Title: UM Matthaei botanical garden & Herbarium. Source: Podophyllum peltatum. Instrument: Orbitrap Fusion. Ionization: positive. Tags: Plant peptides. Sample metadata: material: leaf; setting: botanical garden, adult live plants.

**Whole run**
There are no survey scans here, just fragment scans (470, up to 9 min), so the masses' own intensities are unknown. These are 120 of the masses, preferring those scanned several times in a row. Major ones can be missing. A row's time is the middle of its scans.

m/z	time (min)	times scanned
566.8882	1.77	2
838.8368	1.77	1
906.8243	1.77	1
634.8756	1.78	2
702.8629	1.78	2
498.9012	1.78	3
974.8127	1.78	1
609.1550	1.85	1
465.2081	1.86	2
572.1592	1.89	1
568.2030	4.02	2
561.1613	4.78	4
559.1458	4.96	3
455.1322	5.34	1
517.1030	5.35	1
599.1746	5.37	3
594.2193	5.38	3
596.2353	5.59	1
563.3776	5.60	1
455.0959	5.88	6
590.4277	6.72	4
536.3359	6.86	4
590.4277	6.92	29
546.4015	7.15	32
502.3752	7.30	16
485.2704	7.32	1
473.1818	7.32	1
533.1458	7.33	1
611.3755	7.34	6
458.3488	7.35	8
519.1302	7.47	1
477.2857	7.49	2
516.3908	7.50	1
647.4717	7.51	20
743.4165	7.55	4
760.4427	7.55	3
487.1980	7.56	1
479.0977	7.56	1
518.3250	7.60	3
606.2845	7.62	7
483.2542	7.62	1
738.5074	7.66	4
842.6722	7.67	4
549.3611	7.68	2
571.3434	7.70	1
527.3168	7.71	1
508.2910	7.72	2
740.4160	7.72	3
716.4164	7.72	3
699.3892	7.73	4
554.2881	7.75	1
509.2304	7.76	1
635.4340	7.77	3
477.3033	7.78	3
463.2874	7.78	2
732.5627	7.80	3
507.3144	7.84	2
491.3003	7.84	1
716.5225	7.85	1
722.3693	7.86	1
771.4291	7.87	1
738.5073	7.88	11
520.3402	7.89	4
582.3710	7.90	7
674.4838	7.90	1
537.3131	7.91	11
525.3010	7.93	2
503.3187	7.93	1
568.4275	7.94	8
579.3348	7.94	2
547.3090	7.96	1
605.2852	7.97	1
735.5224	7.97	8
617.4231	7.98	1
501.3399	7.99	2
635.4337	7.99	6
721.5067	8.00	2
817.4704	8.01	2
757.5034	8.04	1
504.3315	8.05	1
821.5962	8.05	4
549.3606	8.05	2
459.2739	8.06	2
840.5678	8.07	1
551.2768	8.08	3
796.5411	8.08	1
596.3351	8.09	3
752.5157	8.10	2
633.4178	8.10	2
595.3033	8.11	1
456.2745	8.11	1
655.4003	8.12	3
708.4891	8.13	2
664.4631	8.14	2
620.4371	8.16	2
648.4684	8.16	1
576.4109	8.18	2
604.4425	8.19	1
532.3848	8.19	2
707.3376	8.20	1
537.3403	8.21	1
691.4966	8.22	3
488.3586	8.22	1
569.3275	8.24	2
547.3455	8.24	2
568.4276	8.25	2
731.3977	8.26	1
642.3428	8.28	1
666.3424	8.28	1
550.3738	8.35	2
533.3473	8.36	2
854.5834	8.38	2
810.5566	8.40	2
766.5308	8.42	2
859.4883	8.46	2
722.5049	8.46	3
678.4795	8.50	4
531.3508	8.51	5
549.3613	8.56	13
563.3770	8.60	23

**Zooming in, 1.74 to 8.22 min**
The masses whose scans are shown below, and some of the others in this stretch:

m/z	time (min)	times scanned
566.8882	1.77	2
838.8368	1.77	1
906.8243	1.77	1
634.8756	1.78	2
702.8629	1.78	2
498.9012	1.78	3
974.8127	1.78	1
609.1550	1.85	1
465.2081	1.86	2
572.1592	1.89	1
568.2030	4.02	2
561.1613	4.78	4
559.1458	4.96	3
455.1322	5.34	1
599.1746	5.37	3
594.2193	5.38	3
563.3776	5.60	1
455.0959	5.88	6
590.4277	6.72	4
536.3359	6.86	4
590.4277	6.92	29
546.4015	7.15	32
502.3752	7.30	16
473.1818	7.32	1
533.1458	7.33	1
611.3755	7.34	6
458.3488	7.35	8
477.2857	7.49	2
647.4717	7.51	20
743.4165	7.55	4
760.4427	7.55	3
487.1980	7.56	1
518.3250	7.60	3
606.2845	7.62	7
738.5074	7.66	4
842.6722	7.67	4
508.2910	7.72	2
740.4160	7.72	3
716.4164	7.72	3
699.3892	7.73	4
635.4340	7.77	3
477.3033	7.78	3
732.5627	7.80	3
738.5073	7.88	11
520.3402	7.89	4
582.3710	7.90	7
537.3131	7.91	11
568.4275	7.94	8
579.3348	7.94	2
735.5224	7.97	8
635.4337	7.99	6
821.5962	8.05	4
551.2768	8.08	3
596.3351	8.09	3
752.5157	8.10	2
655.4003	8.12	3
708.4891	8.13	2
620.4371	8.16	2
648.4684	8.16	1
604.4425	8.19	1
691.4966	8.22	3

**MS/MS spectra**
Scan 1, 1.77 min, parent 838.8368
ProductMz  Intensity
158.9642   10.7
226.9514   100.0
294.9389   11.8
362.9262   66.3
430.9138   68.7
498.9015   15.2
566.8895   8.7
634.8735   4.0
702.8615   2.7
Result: Likely salt cluster ion. Confidence 0.89.

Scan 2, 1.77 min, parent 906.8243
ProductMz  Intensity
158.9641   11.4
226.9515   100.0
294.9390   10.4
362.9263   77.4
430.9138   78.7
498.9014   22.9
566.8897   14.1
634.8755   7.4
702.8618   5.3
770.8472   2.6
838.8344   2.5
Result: Likely salt cluster ion. Confidence 0.90.

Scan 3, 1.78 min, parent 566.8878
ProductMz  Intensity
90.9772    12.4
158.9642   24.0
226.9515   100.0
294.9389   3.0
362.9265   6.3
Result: Likely salt cluster ion. Confidence 0.80.

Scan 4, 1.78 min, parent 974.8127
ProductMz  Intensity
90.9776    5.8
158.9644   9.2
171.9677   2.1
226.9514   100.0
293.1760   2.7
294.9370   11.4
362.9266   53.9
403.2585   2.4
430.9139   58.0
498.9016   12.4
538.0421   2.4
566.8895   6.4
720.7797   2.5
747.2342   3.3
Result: Likely salt cluster ion. Confidence 0.88.

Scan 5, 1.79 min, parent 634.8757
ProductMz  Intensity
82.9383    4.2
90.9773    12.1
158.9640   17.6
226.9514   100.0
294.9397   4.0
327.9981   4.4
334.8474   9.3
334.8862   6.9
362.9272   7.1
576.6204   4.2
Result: Likely salt cluster ion. Confidence 0.80.

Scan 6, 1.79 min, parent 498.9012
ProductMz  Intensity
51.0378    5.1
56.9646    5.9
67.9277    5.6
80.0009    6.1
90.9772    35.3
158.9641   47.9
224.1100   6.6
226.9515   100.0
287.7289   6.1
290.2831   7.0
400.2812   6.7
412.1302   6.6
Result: Likely salt cluster ion. Confidence 0.96.

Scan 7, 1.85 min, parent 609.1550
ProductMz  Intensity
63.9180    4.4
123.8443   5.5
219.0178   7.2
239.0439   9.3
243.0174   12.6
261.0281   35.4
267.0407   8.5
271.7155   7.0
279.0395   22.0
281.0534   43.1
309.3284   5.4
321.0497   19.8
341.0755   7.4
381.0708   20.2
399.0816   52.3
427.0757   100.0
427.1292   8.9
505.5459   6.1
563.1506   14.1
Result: Mass differences fit CH2O2 to 563.1506. Candidate ion formulas, none certain: C26H29N2O15+ 0.35. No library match.

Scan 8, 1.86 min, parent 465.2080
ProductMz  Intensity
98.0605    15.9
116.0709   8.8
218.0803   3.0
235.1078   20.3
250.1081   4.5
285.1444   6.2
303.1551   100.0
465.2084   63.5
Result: Tentatively COC1=C(NC(CCC(N)=O)COC2OC(CO)C(O)C(O)C2O)CC(O)(CO)CC1=O or a related isomer (C19H32N2O11, [M+H]+). Confidence 0.51.
Fragment ions: 465.2084 = precursor; 303.1551 = C13H23N2O6+; 285.1444 = C13H21N2O5+; 250.1081 = C13H16NO4+; 235.1078 = C12H15N2O3+; 116.0709 = C5H10NO2+; 98.0605 = C5H8NO+
Candidates for C19H32N2O11 [M+H]+, with the chance of each: COC1=C(NC(CCC(N)=O)COC2OC(CO)C(O)C(O)C2O)CC(O)(CO)CC1=O 0.38; COC1=C(NC(CCC(N)=O)COC2C(CO)OC(O)C(O)C2O)CC(O)(CO)CC1=O 0.18; COC1=C(NC(CO)CCC(N)=O)CC(CO)(OC2C(CO)OC(O)C(O)C2O)CC1=O 0.03; something else 0.41

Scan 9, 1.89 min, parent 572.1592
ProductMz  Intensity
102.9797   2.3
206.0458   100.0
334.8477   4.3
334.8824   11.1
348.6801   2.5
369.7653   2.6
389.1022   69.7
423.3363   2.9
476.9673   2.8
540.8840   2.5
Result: Composition C22H31NNaO15+; not identified further. This ion alone may not settle the call. Confidence 0.91.
Fragment ions: 206.0458 = C10H8NO4+

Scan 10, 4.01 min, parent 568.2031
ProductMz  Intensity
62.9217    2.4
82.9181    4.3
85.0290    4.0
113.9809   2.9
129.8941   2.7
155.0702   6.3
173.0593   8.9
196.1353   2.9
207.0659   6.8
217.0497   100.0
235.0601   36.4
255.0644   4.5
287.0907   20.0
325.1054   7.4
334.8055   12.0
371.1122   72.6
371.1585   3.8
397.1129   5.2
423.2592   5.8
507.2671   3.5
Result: Likely formula C26H30O13 ([M+NH4]+, ion C26H34NO13+). Confidence 0.99.
Fragment ions: 397.1129 = C18H21O10+; 371.1122 = C20H19O7+; 287.0907 = C16H15O5+; 255.0644 = C15H11O4+; 235.0601 = C12H11O5+; 217.0497 = C12H9O4+; 207.0659 = C11H11O4+; 173.0593 = C11H9O2+; 155.0702 = C8H11O3+; 85.0290 = C4H5O2+

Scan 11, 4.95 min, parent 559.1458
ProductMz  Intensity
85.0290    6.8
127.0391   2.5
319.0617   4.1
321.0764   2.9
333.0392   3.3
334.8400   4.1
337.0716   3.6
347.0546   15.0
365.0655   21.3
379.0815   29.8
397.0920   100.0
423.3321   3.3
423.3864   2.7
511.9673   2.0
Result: Likely formula C27H26O13 ([M+H]+, ion C27H27O13+). Confidence 0.91.
Fragment ions: 397.0920 = C21H17O8+; 379.0815 = C21H15O7+; 365.0655 = C20H13O7+; 347.0546 = C20H11O6+; 319.0617 = C19H11O5+; 85.0290 = C4H5O2+

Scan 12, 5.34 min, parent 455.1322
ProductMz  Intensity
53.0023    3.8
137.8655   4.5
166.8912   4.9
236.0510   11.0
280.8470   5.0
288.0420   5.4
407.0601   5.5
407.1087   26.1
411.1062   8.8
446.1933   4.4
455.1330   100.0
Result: Ion formula probably C24H23O9+. A better scan would help confirm this.

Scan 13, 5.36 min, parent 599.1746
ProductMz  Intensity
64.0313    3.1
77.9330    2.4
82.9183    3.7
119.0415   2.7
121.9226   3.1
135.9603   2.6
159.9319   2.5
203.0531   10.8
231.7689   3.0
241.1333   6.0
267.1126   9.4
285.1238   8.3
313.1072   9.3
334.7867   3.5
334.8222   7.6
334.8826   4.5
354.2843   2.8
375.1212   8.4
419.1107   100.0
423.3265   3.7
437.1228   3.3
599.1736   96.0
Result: Tentatively beta-Peltatin-5-o-glucopyranoside, COc1cc(C2c3cc4c(c(OC5OC(CO)C(O)C(O)C5O)c3CC3COC(=O)C32)OCO4)cc(OC)c1OC or a related isomer (C28H32O13, [M+Na]+). Confidence 0.63.
Fragment ions: 599.1736 = precursor; 419.1107 = C22H20NaO7+; 313.1072 = C18H17O5+; 285.1238 = C19H18NaO+; 203.0531 = C6H12NaO6+
Candidates for C28H32O13 [M+Na]+, with the chance of each: beta-Peltatin-5-o-glucopyranoside, COc1cc(C2c3cc4c(c(OC5OC(CO)C(O)C(O)C5O)c3CC3COC(=O)C32)OCO4)cc(OC)c1OC 0.27; Podophyllotoxin, glucoside, COc1cc(C2c3cc4c(cc3C(OC3OC(CO)C(O)C(O)C3O)C3COC(=O)C23)OCO4)cc(OC)c1OC 0.19; something else 0.54

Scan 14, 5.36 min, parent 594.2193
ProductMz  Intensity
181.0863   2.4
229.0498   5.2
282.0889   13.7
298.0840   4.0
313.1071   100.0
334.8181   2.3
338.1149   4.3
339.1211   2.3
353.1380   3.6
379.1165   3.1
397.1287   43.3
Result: Appears at about the same time as scan 13, and together they fit one molecule, C28H32O13, as [M+Na]+ there and [M+NH4]+ here. So this ion is probably C28H36NO13+.
Fragment ions: 397.1287 = C22H21O7+; 313.1071 = C18H17O5+; 282.0889 = C17H14O4+•; 229.0498 = C13H9O4+
Candidates for C28H32O13 [M+NH4]+, with the chance of each: beta-Peltatin-5-o-glucopyranoside, COc1cc(C2c3cc4c(c(OC5OC(CO)C(O)C(O)C5O)c3CC3COC(=O)C32)OCO4)cc(OC)c1OC 0.28; Podophyllotoxin, glucoside, COc1cc(C2c3cc4c(cc3C(OC3OC(CO)C(O)C(O)C3O)C3COC(=O)C23)OCO4)cc(OC)c1OC 0.10; something else 0.62

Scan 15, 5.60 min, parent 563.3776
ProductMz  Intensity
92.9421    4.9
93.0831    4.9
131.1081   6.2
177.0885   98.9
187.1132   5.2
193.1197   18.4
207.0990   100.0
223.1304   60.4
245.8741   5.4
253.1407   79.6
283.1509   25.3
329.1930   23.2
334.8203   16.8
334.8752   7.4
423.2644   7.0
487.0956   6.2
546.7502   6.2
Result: Candidate ion formulas, none certain: C27H56NaO10+ 0.15. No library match.

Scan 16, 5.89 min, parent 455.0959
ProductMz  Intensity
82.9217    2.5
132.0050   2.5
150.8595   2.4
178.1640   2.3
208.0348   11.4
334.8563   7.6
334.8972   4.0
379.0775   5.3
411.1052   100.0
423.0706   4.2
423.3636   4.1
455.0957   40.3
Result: Mass differences fit CO2 to 411.1052. Candidate ion formulas, none certain: C21H20NaO10+ 0.11; C17H20N4O9P+ 0.11. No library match.

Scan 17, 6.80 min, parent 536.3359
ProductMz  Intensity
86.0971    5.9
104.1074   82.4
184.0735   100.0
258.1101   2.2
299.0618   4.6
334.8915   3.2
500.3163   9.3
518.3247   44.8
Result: A weak lead: LPC 18:2;O, C26H50NO8P, [M+H]+. Confidence 0.94.
Fragment ions: 518.3247 = C26H49NO7P+ loss of H2O; 500.3163 = C26H47NO6P+ loss of 2 H2O; 184.0735 = C5H15NO4P+; 104.1074 = C5H14NO+; 86.0971 = C5H12N+

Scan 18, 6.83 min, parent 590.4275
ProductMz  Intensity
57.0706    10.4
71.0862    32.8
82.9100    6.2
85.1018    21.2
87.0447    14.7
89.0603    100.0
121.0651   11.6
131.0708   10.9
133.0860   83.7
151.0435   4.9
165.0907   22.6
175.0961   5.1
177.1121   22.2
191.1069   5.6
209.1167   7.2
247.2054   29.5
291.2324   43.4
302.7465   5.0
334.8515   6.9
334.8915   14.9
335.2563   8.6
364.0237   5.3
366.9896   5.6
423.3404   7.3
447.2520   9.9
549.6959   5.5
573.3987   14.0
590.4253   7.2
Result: Tentatively CCCCCCCCCc1ccc(OCCOCCOCCOCCOCCOCCOCCOCCO)cc1 or a related isomer (C31H56O9, [M+NH4]+). Confidence 0.52. Class: Phenol ethers.
Fragment ions: 590.4253 = precursor; 573.3987 = C31H57O9+ loss of NH3; 291.2324 = C19H31O2+; 247.2054 = C17H27O+; 209.1167 = C12H17O3+; 191.1069 = C12H15O2+; 175.0961 = C8H15O4+; 165.0907 = C10H13O2+; 131.0708 = C6H11O3+; 121.0651 = C8H9O+; 87.0447 = C4H7O2+; 85.1018 = C6H13+; 71.0862 = C5H11+; 57.0706 = C4H9+
Candidates for C31H56O9 [M+NH4]+, with the chance of each: CCCCCCCCCc1ccc(OCCOCCOCCOCCOCCOCCOCCOCCO)cc1 0.42; CCCCCCC(C)(C)c1ccc(OCCOCCOCCOCCOCCOCCOCCOCCO)cc1 0.07; CCC(C)CCC(CC)c1ccc(OCCOCCOCCOCCOCCOCCOCCOCCO)cc1 0.03; something else 0.48

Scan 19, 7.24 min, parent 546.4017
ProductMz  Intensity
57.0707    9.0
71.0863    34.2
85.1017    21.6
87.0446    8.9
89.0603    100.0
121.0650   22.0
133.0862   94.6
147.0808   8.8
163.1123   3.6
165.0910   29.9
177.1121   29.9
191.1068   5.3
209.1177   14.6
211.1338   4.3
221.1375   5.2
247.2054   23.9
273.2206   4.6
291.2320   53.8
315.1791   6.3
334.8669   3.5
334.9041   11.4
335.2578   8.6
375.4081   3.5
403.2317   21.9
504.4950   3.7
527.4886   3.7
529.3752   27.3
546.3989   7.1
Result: Tentatively CCCCCCCCCc1ccc(OCCOCCOCCOCCOCCOCCOCCO)cc1 or a related isomer (C29H52O8, [M+NH4]+). Confidence 0.52. Class: Benzene and substituted derivatives.
Fragment ions: 546.3989 = precursor; 529.3752 = C29H53O8+ loss of NH3; 403.2317 = C20H35O8+; 315.1791 = C16H27O6+; 291.2320 = C19H31O2+; 273.2206 = C19H29O+; 247.2054 = C17H27O+; 211.1338 = C12H19O3+; 209.1177 = C12H17O3+; 191.1068 = C12H15O2+; 165.0910 = C10H13O2+; 147.0808 = C10H11O+; 121.0650 = C8H9O+; 87.0446 = C4H7O2+; 85.1017 = C6H13+; 71.0863 = C5H11+; 57.0707 = C4H9+
Candidates for C29H52O8 [M+NH4]+, with the chance of each: CCCCCCCCCc1ccc(OCCOCCOCCOCCOCCOCCOCCO)cc1 0.22; CCCCCCC(C)(C)c1ccc(OCCOCCOCCOCCOCCOCCOCCO)cc1 0.18; something else 0.60

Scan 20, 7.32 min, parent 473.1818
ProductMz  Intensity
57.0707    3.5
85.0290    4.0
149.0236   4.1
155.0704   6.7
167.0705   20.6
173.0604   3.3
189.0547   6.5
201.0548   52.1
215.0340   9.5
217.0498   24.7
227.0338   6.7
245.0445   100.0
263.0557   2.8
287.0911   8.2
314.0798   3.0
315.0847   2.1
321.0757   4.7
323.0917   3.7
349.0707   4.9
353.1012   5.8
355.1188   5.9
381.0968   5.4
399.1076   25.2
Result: Candidate ion formulas, none certain: C25H29O9+ 0.59. Assuming C25H29O9+: fragments: 399.1076 C21H19O8+, 355.1188 C20H19O6+, 353.1012 C20H17O6+, 287.0911 C16H15O5+, 245.0445 C13H9O5+, 227.0338 C13H7O4+, 217.0498 C12H9O4+, 215.0340 C12H7O4+, 201.0548 C12H9O3+, 189.0547 C11H9O3+, 167.0705 C9H11O3+, 155.0704 C8H11O3+, 149.0236 C8H5O3+, 85.0290 C4H5O2+. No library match.

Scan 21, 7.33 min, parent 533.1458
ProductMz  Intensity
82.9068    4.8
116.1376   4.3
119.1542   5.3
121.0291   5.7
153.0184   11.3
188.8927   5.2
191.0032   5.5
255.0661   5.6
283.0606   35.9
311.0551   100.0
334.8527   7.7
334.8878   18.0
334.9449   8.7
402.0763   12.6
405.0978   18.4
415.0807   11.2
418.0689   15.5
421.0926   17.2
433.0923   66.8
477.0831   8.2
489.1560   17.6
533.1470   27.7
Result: Mass differences fit CO2 to 489.1560. Candidate ion formulas, none certain: C29H25O10+ 0.30. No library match.

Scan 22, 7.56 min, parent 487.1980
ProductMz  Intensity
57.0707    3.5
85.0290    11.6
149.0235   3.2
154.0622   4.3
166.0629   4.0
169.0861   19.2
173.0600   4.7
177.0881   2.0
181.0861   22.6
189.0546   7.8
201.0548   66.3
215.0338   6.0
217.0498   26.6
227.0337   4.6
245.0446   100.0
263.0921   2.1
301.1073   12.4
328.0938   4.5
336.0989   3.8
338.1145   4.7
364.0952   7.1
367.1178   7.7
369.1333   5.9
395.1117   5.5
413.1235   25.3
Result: Low-mass fragments fit 85.0290 C4H5O2+. Candidate ion formulas, none certain: C26H31O9+ 0.43. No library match.

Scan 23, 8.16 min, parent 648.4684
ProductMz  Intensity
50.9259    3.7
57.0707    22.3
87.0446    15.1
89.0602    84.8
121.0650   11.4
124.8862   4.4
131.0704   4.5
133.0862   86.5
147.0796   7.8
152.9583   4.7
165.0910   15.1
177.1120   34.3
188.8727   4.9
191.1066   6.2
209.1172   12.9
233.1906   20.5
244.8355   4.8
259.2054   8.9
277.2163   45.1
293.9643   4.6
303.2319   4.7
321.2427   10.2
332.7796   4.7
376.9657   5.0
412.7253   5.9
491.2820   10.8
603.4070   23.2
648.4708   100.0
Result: Likely formula C34H62O10 ([M+NH4]+, ion C34H66NO10+). Confidence 0.95. Class: Benzene and substituted derivatives.
Fragment ions: 648.4708 = precursor; 321.2427 = C20H33O3+; 303.2319 = C20H31O2+; 277.2163 = C18H29O2+; 259.2054 = C18H27O+; 233.1906 = C16H25O+; 209.1172 = C12H17O3+; 191.1066 = C12H15O2+; 165.0910 = C10H13O2+; 147.0796 = C10H11O+; 131.0704 = C6H11O3+; 121.0650 = C8H9O+; 87.0446 = C4H7O2+; 57.0707 = C4H9+
Candidates for C34H62O10 [M+NH4]+, with the chance of each: CCOCCOCCOCCOCCOCCOCCOCCOCCOCCOc1ccc(C(C)(C)CC(C)(C)C)cc1 (in silico) 0.19; something else 0.81

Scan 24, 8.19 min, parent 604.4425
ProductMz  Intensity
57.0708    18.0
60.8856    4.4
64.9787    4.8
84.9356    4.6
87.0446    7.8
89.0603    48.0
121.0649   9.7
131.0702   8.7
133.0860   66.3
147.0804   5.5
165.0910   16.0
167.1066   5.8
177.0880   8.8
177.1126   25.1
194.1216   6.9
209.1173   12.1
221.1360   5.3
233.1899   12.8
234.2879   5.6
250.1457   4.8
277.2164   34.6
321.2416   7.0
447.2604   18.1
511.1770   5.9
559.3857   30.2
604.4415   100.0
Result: Likely formula C32H58O9 ([M+NH4]+, ion C32H62NO9+). Confidence 0.95. Class: Benzene and substituted derivatives.
Fragment ions: 604.4415 = precursor; 559.3857 = C30H55O9+ loss of C2H7N; 447.2604 = C22H39O9+; 321.2416 = C20H33O3+; 277.2164 = C18H29O2+; 233.1899 = C16H25O+; 209.1173 = C12H17O3+; 167.1066 = C10H15O2+; 165.0910 = C10H13O2+; 147.0804 = C10H11O+; 131.0702 = C6H11O3+; 121.0649 = C8H9O+; 87.0446 = C4H7O2+; 57.0708 = C4H9+
Candidates for C32H58O9 [M+NH4]+, with the chance of each: CCOCCOCCOCCOCCOCCOCCOCCOCCOc1ccc(C(C)(C)CC(C)(C)C)cc1 (in silico) 0.18; something else 0.82

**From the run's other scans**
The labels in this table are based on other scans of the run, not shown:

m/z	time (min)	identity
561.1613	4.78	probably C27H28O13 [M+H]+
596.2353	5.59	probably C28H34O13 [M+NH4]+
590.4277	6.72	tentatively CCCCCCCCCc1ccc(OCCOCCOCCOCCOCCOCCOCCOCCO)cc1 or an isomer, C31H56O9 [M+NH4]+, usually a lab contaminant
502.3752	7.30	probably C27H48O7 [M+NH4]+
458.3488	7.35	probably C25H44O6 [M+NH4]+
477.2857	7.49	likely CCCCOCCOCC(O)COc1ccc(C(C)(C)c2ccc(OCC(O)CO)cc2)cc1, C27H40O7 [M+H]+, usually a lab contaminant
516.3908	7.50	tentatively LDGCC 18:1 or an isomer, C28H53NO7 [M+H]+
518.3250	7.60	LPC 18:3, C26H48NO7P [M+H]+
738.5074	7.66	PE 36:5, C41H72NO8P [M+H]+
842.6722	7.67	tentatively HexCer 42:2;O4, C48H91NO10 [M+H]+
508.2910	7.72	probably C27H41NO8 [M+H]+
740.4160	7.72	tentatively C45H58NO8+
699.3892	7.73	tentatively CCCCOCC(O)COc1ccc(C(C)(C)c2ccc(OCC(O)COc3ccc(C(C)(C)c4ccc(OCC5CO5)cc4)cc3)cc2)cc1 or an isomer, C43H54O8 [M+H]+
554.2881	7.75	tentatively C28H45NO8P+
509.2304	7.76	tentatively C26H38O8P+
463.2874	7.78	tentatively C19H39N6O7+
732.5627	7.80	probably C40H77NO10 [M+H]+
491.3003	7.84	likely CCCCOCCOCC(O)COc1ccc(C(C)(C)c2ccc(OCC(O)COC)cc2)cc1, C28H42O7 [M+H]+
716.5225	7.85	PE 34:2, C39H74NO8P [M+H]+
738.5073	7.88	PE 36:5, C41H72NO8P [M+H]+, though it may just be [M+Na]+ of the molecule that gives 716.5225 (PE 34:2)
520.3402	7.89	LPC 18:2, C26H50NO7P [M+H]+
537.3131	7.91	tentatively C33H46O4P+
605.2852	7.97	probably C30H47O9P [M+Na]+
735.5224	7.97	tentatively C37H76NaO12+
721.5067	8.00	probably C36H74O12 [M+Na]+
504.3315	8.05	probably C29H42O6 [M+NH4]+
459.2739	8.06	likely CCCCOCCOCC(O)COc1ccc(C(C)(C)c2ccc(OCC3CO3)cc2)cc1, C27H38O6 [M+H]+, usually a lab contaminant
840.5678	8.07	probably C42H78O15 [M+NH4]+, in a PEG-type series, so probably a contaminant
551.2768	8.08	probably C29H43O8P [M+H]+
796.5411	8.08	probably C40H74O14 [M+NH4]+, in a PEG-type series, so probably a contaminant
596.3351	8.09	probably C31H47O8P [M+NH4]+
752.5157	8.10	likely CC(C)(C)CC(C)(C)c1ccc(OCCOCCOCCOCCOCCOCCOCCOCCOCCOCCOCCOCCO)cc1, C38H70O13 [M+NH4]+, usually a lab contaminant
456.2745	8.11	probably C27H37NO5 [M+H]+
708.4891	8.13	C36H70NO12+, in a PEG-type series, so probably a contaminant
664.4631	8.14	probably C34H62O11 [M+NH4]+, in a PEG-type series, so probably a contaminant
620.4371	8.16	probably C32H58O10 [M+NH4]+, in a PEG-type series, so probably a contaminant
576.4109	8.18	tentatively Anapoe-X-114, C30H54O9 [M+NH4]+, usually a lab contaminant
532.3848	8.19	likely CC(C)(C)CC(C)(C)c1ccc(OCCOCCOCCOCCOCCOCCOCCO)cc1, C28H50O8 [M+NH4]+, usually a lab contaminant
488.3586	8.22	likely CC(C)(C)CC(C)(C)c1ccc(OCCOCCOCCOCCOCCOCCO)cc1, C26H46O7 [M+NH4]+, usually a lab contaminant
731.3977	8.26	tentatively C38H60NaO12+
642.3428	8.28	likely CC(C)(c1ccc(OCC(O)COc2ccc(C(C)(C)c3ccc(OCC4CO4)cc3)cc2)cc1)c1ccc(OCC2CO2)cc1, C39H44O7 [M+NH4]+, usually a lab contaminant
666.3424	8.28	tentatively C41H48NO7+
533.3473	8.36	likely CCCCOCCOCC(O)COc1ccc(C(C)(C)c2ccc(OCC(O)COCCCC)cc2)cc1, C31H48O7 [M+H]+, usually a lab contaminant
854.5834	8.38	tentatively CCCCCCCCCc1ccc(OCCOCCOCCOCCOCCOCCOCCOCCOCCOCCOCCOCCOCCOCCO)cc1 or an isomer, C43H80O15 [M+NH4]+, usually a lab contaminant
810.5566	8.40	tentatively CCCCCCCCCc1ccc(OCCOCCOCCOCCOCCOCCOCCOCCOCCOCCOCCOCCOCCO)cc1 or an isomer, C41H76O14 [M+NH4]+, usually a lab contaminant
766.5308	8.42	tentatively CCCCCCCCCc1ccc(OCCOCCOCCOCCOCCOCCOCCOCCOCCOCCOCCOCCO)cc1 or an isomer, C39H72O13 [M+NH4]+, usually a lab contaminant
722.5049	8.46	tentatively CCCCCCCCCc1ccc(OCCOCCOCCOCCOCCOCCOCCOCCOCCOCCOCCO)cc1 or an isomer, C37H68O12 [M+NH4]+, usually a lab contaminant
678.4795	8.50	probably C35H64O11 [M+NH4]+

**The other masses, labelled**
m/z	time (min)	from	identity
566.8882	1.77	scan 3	probably a salt cluster ion
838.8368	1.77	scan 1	probably a salt cluster ion
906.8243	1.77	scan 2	probably a salt cluster ion
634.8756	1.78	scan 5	probably a salt cluster ion
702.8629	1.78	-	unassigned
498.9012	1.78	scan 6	probably a salt cluster ion
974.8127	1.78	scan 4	probably a salt cluster ion
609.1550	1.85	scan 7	unassigned
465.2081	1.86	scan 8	tentatively COC1=C(NC(CCC(N)=O)COC2OC(CO)C(O)C(O)C2O)CC(O)(CO)CC1=O or an isomer, C19H32N2O11 [M+H]+
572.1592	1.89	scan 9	probably C22H31NNaO15+
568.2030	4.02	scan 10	probably C26H30O13 [M+NH4]+
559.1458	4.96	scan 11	probably C27H26O13 [M+H]+
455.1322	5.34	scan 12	tentatively C24H23O9+
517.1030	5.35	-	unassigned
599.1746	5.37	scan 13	tentatively beta-Peltatin-5-o-glucopyranoside or an isomer, C28H32O13 [M+Na]+
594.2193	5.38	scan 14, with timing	probably [M+NH4]+ of the molecule that gives 599.1746 (tentatively beta-Peltatin-5-o-glucopyranoside or an isomer)
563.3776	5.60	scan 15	unassigned
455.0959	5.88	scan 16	unassigned
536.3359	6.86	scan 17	tentatively LPC 18:2;O, C26H50NO8P [M+H]+
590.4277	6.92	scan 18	tentatively CCCCCCCCCc1ccc(OCCOCCOCCOCCOCCOCCOCCOCCO)cc1 or an isomer, C31H56O9 [M+NH4]+, usually a lab contaminant
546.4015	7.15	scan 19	tentatively CCCCCCCCCc1ccc(OCCOCCOCCOCCOCCOCCOCCO)cc1 or an isomer, C29H52O8 [M+NH4]+, usually a lab contaminant
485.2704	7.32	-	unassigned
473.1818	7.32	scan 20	unassigned
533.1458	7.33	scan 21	unassigned
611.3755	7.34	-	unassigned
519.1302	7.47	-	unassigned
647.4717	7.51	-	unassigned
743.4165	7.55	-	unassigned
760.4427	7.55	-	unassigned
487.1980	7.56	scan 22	unassigned
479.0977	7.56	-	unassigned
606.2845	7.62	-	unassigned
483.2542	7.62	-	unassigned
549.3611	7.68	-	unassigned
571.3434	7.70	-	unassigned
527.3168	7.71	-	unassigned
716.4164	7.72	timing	probably [M+NH4]+ of the molecule that gives 699.3892 (C43H54O8)
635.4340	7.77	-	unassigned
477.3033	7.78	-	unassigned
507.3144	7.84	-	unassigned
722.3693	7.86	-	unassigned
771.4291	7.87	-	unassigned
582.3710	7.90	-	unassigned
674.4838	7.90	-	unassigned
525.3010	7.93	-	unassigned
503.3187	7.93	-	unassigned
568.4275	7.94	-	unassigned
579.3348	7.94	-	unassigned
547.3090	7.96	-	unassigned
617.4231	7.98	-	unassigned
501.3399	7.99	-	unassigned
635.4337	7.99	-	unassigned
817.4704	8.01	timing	probably [M+K]+ of the molecule that gives 796.5411 (C40H74O14), in a PEG-type series, so probably a contaminant
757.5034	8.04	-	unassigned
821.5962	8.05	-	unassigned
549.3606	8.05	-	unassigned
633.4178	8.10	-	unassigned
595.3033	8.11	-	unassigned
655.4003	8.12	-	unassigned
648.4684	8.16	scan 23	probably C34H62O10 [M+NH4]+
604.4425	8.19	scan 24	probably C32H58O9 [M+NH4]+
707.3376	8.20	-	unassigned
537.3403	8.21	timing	probably [M+Na]+ of the molecule that gives 532.3848 (C28H50O8), usually a lab contaminant
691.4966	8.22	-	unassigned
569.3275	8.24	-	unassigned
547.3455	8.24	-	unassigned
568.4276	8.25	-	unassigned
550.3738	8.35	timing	probably [M+NH4]+ of the molecule that gives 533.3473 (C31H48O7), usually a lab contaminant
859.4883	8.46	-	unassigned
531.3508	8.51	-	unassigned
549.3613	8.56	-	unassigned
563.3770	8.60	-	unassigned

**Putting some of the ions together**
- At 5.37 min, 2 masses probably come from one molecule, tentatively beta-Peltatin-5-o-glucopyranoside or an isomer (C28H32O13): 599.1746 [M+Na]+ and 594.2193 [M+NH4]+.
- At 7.73 min, 2 masses probably come from one molecule, tentatively CCCCOCC(O)COc1ccc(C(C)(C)c2ccc(OCC(O)COc3ccc(C(C)(C)c4ccc(OCC5CO5)cc4)cc3)cc2)cc1 or an isomer (C43H54O8): 699.3892 [M+H]+ and 716.4164 [M+NH4]+.
- At 8.08 min, 2 masses probably come from one molecule, C40H74O14, in a PEG-type series, so probably a contaminant: 796.5411 [M+NH4]+ and 817.4704 [M+K]+.
- At 8.19 min, 2 masses probably come from one molecule, likely CC(C)(C)CC(C)(C)c1ccc(OCCOCCOCCOCCOCCOCCOCCO)cc1 (C28H50O8), usually a lab contaminant: 532.3848 [M+NH4]+ and 537.3403 [M+Na]+.
- At 8.36 min, 2 masses probably come from one molecule, likely CCCCOCCOCC(O)COc1ccc(C(C)(C)c2ccc(OCC(O)COCCCC)cc2)cc1 (C31H48O7), usually a lab contaminant: 533.3473 [M+H]+ and 550.3738 [M+NH4]+.